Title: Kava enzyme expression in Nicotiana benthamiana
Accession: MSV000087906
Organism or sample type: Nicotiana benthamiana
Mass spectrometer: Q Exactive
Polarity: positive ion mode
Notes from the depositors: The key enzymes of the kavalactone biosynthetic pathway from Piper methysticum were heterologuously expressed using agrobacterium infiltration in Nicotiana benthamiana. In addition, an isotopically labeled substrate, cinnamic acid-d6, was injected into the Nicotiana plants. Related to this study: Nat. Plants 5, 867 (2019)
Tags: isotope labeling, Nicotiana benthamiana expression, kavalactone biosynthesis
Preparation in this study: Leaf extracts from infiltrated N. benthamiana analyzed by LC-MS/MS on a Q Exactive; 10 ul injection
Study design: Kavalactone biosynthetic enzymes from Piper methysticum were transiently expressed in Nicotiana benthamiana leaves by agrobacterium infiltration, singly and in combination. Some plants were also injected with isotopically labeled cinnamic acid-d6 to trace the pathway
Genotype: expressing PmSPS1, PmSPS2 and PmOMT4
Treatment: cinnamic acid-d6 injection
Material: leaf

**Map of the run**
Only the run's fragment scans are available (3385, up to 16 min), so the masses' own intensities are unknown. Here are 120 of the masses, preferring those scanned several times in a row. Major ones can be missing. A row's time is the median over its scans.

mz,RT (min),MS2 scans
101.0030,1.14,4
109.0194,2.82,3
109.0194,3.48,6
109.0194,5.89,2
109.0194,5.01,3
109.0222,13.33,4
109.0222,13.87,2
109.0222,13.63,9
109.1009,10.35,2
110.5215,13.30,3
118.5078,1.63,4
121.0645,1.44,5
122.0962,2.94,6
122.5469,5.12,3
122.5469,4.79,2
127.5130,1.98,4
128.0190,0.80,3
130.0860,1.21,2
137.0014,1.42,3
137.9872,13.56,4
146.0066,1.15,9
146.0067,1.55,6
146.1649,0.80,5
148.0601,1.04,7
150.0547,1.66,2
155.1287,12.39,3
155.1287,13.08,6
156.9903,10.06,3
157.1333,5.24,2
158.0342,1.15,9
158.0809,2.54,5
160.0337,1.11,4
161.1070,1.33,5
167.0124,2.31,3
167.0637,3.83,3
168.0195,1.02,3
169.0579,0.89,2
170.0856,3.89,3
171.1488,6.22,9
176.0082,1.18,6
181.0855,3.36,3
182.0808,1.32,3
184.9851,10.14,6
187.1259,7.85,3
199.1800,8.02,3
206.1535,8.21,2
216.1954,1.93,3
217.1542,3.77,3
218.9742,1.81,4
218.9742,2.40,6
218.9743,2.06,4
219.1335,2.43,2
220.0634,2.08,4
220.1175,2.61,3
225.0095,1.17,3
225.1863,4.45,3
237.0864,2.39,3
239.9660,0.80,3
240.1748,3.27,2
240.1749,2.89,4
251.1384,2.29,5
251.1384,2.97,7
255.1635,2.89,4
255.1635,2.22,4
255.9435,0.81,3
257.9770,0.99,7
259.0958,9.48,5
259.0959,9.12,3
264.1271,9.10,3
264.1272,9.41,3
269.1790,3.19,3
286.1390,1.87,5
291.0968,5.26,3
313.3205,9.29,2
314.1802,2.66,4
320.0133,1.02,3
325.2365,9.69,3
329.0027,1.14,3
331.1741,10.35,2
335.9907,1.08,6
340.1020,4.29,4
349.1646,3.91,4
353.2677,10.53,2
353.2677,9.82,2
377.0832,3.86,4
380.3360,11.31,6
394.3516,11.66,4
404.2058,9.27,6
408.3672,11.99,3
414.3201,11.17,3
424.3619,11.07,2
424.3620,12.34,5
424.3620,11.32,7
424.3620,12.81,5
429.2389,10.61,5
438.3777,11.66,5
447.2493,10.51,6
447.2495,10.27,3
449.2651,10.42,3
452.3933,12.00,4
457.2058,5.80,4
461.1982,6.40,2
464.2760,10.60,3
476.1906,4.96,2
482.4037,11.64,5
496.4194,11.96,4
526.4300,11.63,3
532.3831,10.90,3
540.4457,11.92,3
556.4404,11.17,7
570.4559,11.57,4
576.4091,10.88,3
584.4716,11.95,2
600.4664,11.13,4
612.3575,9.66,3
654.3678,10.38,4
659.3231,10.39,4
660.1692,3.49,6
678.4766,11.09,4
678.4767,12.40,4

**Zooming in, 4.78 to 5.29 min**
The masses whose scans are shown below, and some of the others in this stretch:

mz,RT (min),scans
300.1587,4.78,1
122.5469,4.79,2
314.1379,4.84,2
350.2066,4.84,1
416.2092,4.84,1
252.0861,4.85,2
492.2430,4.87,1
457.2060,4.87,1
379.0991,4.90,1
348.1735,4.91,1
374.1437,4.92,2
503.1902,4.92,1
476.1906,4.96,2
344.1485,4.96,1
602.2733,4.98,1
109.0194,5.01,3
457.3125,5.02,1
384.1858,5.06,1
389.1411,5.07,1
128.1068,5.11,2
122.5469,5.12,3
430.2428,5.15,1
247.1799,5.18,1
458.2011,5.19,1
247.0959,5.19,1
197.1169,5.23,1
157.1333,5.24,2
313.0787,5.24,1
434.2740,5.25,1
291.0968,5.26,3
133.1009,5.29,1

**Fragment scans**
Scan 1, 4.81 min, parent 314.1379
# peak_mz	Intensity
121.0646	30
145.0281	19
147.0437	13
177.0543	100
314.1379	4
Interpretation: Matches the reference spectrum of feruloyltyramine. Formula C18H19NO4, ion [M+H]+, structure c1(OC)cc(C=CC(=O)NCCc2ccc(O)cc2)ccc1O.
Fragment ions: 121.0646 C8H9O+ (*CCc1ccc(O)cc1); 145.0281 C9H5O2+; 177.0543 C10H9O3+ feruloyl acylium; 314.1379 C18H20NO4+ precursor

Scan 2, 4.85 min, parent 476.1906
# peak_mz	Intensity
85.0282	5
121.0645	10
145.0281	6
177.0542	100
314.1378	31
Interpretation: Ion formula C24H30NO9+; adduct and structure open. Likely class: Organooxygen compounds.
Fragment ions: 85.0282 C4H5O2+; 121.0645 C8H9O+; 145.0281 C9H5O2+; 177.0542 C10H9O3+; 314.1378 C18H20NO4+

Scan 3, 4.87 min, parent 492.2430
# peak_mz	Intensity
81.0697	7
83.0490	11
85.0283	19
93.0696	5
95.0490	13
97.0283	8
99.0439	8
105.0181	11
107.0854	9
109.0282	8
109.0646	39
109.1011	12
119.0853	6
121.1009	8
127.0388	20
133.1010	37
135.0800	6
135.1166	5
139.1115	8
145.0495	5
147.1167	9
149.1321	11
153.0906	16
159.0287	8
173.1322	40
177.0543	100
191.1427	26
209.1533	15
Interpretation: Ion C22H38NO11+, likely [M+NH4]+ of C22H34O11; structure open.
Fragment ions: 81.0697 C6H9+; 83.0490 C5H7O+; 85.0283 C4H5O2+; 93.0696 C7H9+; 95.0490 C6H7O+; 97.0283 C5H5O2+; 99.0439 C5H7O2+; 105.0181 C3H5O4+; 107.0854 C8H11+; 109.0282 C6H5O2+; 109.0646 C7H9O+; 109.1011 C8H13+; 119.0853 C9H11+; 121.1009 C9H13+; 127.0388 C6H7O3+; 133.1010 C10H13+; 135.0800 C9H11O+; 135.1166 C10H15+; 139.1115 C9H15O+; 145.0495 C6H9O4+; 147.1167 C11H15+; 149.1321 C11H17+; 153.0906 C9H13O2+; 159.0287 C6H7O5+; 173.1322 C13H17+; 177.0543 C10H9O3+; 191.1427 C13H19O+; 209.1533 C13H21O2+

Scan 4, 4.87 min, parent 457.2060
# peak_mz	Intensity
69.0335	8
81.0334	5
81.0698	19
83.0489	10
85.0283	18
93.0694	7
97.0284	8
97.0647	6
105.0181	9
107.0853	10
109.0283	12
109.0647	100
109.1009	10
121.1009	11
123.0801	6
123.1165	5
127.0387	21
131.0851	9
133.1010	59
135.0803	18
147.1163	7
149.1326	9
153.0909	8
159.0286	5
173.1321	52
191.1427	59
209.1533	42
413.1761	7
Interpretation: Elutes with scan 3, and the two masses fit one molecule, C22H34O11, as [M+NH4]+ there and [M+H-H2O]+ here. The ion is then C22H33O10+.
Fragment ions: 69.0335 C4H5O+; 81.0334 C5H5O+; 81.0698 C6H9+; 83.0489 C5H7O+; 85.0283 C4H5O2+; 93.0694 C7H9+; 97.0284 C5H5O2+; 97.0647 C6H9O+; 105.0181 C3H5O4+; 107.0853 C8H11+; 109.0283 C6H5O2+; 109.0647 C7H9O+; 109.1009 C8H13+; 121.1009 C9H13+; 123.0801 C8H11O+; 123.1165 C9H15+; 127.0387 C6H7O3+; 131.0851 C10H11+; 133.1010 C10H13+; 135.0803 C9H11O+; 147.1163 C11H15+; 149.1326 C11H17+; 153.0909 C9H13O2+; 159.0286 C6H7O5+; 173.1321 C13H17+; 191.1427 C13H19O+; 209.1533 C13H21O2+
Chance of each structure for C22H32O10 [M+H]+: CC1=CC(=O)CC(C)(C)C1C=CC(C)OC1OC(COC(=O)CC(=O)O)C(O)C(O)C1O (in silico): 0.08; CC(=O)C=CC1=C(C)CC(OC2OC(COC(=O)CC(=O)O)C(O)C(O)C2O)CC1(C)C (in silico): 0.04; not listed: 0.88

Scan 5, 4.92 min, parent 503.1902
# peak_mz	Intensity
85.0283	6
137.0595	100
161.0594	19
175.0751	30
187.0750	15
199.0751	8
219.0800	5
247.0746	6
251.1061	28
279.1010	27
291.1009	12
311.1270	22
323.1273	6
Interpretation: Ion formula C26H31O10+; adduct and structure open.
Fragment ions: 85.0283 C4H5O2+; 137.0595 C8H9O2+; 161.0594 C10H9O2+; 175.0751 C11H11O2+; 187.0750 C12H11O2+; 199.0751 C13H11O2+; 219.0800 C16H11O+; 247.0746 C17H11O2+; 251.1061 C17H15O2+; 279.1010 C18H15O3+; 291.1009 C19H15O3+; 311.1270 C19H19O4+; 323.1273 C20H19O4+

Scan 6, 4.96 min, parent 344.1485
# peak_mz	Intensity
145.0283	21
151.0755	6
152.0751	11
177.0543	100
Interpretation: Ion formula C19H22NO5+; adduct and structure open. Likely class: Cinnamic acids and derivatives.
Fragment ions: 145.0283 C9H5O2+; 151.0755 C9H11O2+; 177.0543 C10H9O3+

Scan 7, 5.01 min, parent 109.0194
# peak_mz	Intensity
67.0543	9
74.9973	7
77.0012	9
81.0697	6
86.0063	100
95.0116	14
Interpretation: No confident formula. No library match.

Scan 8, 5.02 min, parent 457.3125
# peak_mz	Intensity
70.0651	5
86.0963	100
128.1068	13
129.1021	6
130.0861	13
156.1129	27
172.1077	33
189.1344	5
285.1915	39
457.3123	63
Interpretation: Ion C21H41N6O5+, likely [M+H]+ of C21H40N6O5; structure open.
Fragment ions: 70.0651 C4H8N+; 86.0963 C5H12N+; 128.1068 C7H14NO+; 129.1021 C6H13N2O+; 130.0861 C6H12NO2+; 156.1129 C7H14N3O+; 172.1077 C7H14N3O2+; 189.1344 C7H17N4O2+; 285.1915 C13H25N4O3+; 457.3123 C21H41N6O5+ precursor

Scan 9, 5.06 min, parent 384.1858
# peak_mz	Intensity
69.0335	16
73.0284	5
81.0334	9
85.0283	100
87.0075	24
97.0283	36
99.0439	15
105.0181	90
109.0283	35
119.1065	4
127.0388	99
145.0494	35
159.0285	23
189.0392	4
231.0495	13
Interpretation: Ion C15H30NO10+, likely [M+NH4]+ of C15H26O10; structure open.
Fragment ions: 69.0335 C4H5O+; 73.0284 C3H5O2+; 81.0334 C5H5O+; 85.0283 C4H5O2+; 87.0075 C3H3O3+; 97.0283 C5H5O2+; 99.0439 C5H7O2+; 105.0181 C3H5O4+; 109.0283 C6H5O2+; 119.1065 C6H15O2+; 127.0388 C6H7O3+; 145.0494 C6H9O4+; 159.0285 C6H7O5+; 189.0392 C7H9O6+
Chance of each structure for C15H26O10 [M+NH4]+: CCCCOCCOC1OC(COC(=O)CC(=O)O)C(O)C(O)C1O (in silico): 0.19; not listed: 0.81

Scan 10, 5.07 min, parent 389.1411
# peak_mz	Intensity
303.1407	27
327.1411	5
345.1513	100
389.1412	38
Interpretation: Comes out with scan 9, and the two masses fit one molecule, C15H26O10, as [M+NH4]+ there and [M+Na]+ here. That would make the ion C15H26NaO10+.
Fragment ions: 303.1407 C12H24NaO7+ (loss of C3H2O3); 327.1411 C14H24NaO7+ (loss of CH2O3); 345.1513 C14H26NaO8+ (loss of CO2); 389.1412 C15H26NaO10+ precursor

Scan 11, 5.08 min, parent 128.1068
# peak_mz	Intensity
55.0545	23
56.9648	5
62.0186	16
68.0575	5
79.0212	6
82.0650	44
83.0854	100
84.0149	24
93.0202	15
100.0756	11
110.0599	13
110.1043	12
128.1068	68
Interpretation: Ion formula C7H14NO+; adduct and structure open.
Fragment ions: 55.0545 C4H7+ (loss of C3H7NO); 82.0650 C5H8N+ (loss of C2H6O); 83.0854 C6H11+ (loss of CH3NO); 100.0756 C5H10NO+ (loss of C2H4); 128.1068 C7H14NO+ precursor
Chance of each structure for C7H13NO [M+H]+: N-Cyclohexylformamide, O=CNC1CCCCC1: 0.37; Cyclohexanecarboxamide, NC(=O)C1CCCCC1: 0.06; not listed: 0.57

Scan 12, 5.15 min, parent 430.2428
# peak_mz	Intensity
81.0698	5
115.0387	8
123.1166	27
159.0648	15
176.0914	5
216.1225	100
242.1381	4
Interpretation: Ion formula C21H36NO8+; adduct and structure open. Likely class: Carboxylic acids and derivatives.
Fragment ions: 81.0698 C6H9+; 115.0387 C5H7O3+; 123.1166 C9H15+; 159.0648 C7H11O4+; 176.0914 C7H14NO4+; 216.1225 C10H18NO4+; 242.1381 C12H20NO4+

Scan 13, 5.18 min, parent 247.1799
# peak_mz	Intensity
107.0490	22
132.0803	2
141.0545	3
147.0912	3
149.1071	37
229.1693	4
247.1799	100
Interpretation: Ion C15H23N2O+, likely [M+H]+ of C15H22N2O; structure open. Likely class: Pyridines and derivatives.
Fragment ions: 107.0490 C7H7O+; 132.0803 C9H10N+; 147.0912 C9H11N2+; 149.1071 C9H13N2+ (loss of C6H10O); 229.1693 C15H21N2+ (loss of H2O); 247.1799 C15H23N2O+ precursor
Chance of each structure for C15H22N2O [M+H]+: CCCCCC(=O)N1CCCC1c1cccnc1: 0.26; CC(C)CCC(=O)N1CCCC1c1cccnc1 (in silico): 0.07; not listed: 0.67

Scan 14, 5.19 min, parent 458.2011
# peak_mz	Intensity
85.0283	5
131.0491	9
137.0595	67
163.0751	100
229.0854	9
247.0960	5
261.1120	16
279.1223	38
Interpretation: Ion C21H32NO10+, likely [M+NH4]+ of C21H28O10; structure open.
Fragment ions: 85.0283 C4H5O2+; 131.0491 C9H7O+; 137.0595 C8H9O2+; 163.0751 C10H11O2+; 229.0854 C14H13O3+; 247.0960 C14H15O4+; 261.1120 C15H17O4+; 279.1223 C15H19O5+

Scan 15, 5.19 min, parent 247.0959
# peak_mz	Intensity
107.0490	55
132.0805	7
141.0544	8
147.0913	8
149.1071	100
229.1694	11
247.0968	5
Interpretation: Low-mass fragments fit 141.0544 C7H9O3+, 107.0490 C7H7O+. No confident formula. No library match.

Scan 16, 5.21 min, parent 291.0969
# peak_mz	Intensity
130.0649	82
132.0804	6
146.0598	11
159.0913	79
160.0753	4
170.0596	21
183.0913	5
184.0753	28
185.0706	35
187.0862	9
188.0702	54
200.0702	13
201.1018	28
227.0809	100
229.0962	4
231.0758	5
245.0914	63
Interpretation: [M+H]+ of C14H14N2O5; best candidate, uncertain: Malonyltryptophan, O=C(O)CC(=O)NC(Cc1c[nH]c2ccccc12)C(=O)O. Likely class: Carboxylic acids and derivatives.
Fragment ions: 130.0649 C9H8N+; 132.0804 C9H10N+; 146.0598 C9H8NO+; 159.0913 C10H11N2+; 160.0753 C10H10NO+; 170.0596 C11H8NO+; 183.0913 C12H11N2+; 184.0753 C12H10NO+; 185.0706 C11H9N2O+; 187.0862 C11H11N2O+; 188.0702 C11H10NO2+; 200.0702 C12H10NO2+ (loss of C2H5NO3); 201.1018 C12H13N2O+ (loss of C2H2O4); 227.0809 C13H11N2O2+ (loss of CH2O2 + H2O); 229.0962 C13H13N2O2+ (loss of CH2O3); 231.0758 C12H11N2O3+ (loss of C2H4O2); 245.0914 C13H13N2O3+ (loss of CH2O2)
Chance of each structure for C14H14N2O5 [M+H]+: Malonyltryptophan, O=C(O)CC(=O)NC(Cc1c[nH]c2ccccc12)C(=O)O: 0.68; not listed: 0.32

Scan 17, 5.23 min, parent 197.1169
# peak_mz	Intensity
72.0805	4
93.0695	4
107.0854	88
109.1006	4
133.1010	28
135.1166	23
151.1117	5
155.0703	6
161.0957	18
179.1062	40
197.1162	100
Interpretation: Neutral formula C11H16O3 ([M+H]+); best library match Loliolide, SMILES CC1(C)CC(O)CC2(C)OC(=O)C=C12. Belongs to Benzofurans.
Fragment ions: 93.0695 C7H9+; 107.0854 C8H11+ (loss of C3H6O3); 109.1006 C8H13+ (loss of C3H4O3); 133.1010 C10H13+ (loss of CH2O2 + H2O); 135.1166 C10H15+ (loss of CH2O3); 151.1117 C10H15O+ (loss of CH2O2); 161.0957 C11H13O+ (loss of 2 H2O); 179.1062 C11H15O2+ (loss of H2O); 197.1162 C11H17O3+ precursor

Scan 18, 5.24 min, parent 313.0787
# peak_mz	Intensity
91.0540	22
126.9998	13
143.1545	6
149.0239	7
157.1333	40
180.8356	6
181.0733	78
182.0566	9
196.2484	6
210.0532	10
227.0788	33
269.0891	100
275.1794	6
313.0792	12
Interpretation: Comes out with scan 16, and the two masses fit one molecule, C14H14N2O5, as [M+H]+ there and [M+Na]+ here. [M+Na]+ of C14H14N2O5; best candidate, uncertain: Malonyltryptophan, O=C(O)CC(=O)NC(Cc1c[nH]c2ccccc12)C(=O)O.
Fragment ions: 91.0540 C7H7+; 126.9998 C3H4NaO4+; 149.0239 C8H5O3+; 181.0733 C10H10N2Na+; 182.0566 C10H9NNaO+; 210.0532 C11H9NNaO2+; 227.0788 C11H12N2NaO2+ (loss of C3H2O3); 269.0891 C13H14N2NaO3+ (loss of CO2); 313.0792 C14H14N2NaO5+ precursor
Chance of each structure for C14H14N2O5 [M+Na]+: Malonyltryptophan, O=C(O)CC(=O)NC(Cc1c[nH]c2ccccc12)C(=O)O: 0.66; not listed: 0.34

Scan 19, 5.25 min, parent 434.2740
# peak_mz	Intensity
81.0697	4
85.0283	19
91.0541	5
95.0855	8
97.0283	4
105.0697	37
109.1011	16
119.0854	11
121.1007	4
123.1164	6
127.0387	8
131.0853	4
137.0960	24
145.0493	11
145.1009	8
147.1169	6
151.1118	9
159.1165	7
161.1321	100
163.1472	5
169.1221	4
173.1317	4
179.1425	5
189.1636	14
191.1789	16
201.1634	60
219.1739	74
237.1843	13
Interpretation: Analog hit: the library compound | CC(=O)CCC1=C(C)C(OC2OC(CO)C(O)C(O)C2O)C(O)CC1(C)C | [M+NH4]+ | delta +28.0313 | +C2H4. Ion C21H40NO8+, neutral C21H36O8. The formula is firmer than the structure.
Fragment ions: 81.0697 C6H9+; 85.0283 C4H5O2+; 91.0541 C7H7+; 95.0855 C7H11+; 97.0283 C5H5O2+; 105.0697 C8H9+; 109.1011 C8H13+; 119.0854 C9H11+; 121.1007 C9H13+; 123.1164 C9H15+; 131.0853 C10H11+; 137.0960 C9H13O+; 145.0493 C6H9O4+; 145.1009 C11H13+; 147.1169 C11H15+; 151.1118 C10H15O+; 159.1165 C12H15+; 161.1321 C12H17+; 163.1472 C12H19+; 173.1317 C13H17+; 179.1425 C12H19O+; 191.1789 C14H23+; 201.1634 C15H21+; 219.1739 C15H23O+; 237.1843 C15H25O2+

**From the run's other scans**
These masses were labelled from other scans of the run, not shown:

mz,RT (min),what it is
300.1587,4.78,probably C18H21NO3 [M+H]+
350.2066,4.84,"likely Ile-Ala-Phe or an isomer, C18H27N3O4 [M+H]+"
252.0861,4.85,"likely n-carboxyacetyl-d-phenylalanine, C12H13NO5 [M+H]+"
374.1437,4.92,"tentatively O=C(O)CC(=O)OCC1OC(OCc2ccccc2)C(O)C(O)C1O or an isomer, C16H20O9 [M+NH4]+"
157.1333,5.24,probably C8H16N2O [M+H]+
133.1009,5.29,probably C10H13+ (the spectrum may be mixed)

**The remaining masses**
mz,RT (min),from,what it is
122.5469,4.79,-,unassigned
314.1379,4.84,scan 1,"putatively feruloyltyramine, C18H19NO4 [M+H]+"
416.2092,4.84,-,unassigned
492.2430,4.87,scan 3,probably C22H34O11 [M+NH4]+
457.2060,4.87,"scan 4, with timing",probably [M+H-H2O]+ of the molecule that gives 492.2430 (C22H34O11)
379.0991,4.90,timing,probably [M+Na]+ of the molecule that gives 374.1437 (tentatively O=C(O)CC(=O)OCC1OC(OCc2ccccc2)C(O)C(O)C1O or an isomer)
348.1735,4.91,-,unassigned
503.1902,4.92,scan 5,C26H31O10+
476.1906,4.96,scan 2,C24H30NO9+
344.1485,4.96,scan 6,C19H22NO5+
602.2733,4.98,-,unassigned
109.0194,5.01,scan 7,unassigned
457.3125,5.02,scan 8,probably C21H40N6O5 [M+H]+
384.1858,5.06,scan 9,probably C15H26O10 [M+NH4]+
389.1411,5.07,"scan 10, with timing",probably [M+Na]+ of the molecule that gives 384.1858 (C15H26O10)
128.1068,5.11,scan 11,C7H14NO+
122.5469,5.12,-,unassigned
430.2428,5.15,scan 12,C21H36NO8+
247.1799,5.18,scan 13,probably C15H22N2O [M+H]+
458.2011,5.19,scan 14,probably C21H28O10 [M+NH4]+
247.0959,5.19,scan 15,unassigned
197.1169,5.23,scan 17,"putatively Loliolide, C11H16O3 [M+H]+"
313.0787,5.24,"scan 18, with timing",probably [M+Na]+ of the molecule that gives 291.0968 (tentatively Malonyltryptophan)
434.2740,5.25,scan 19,probably C21H36O8 [M+NH4]+
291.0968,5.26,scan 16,"tentatively Malonyltryptophan, C14H14N2O5 [M+H]+"

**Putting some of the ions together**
- At 4.87 min, 2 masses probably come from one molecule, C22H34O11: 492.2430 [M+NH4]+ and 457.2060 [M+H-H2O]+.
- At 4.92 min, 2 masses probably come from one molecule, tentatively O=C(O)CC(=O)OCC1OC(OCc2ccccc2)C(O)C(O)C1O or an isomer (C16H20O9): 374.1437 [M+NH4]+ and 379.0991 [M+Na]+.
- At 5.06 min, 2 masses probably come from one molecule, C15H26O10: 384.1858 [M+NH4]+ and 389.1411 [M+Na]+.
- At 5.26 min, 2 masses probably come from one molecule, tentatively Malonyltryptophan (C14H14N2O5): 291.0968 [M+H]+ and 313.0787 [M+Na]+.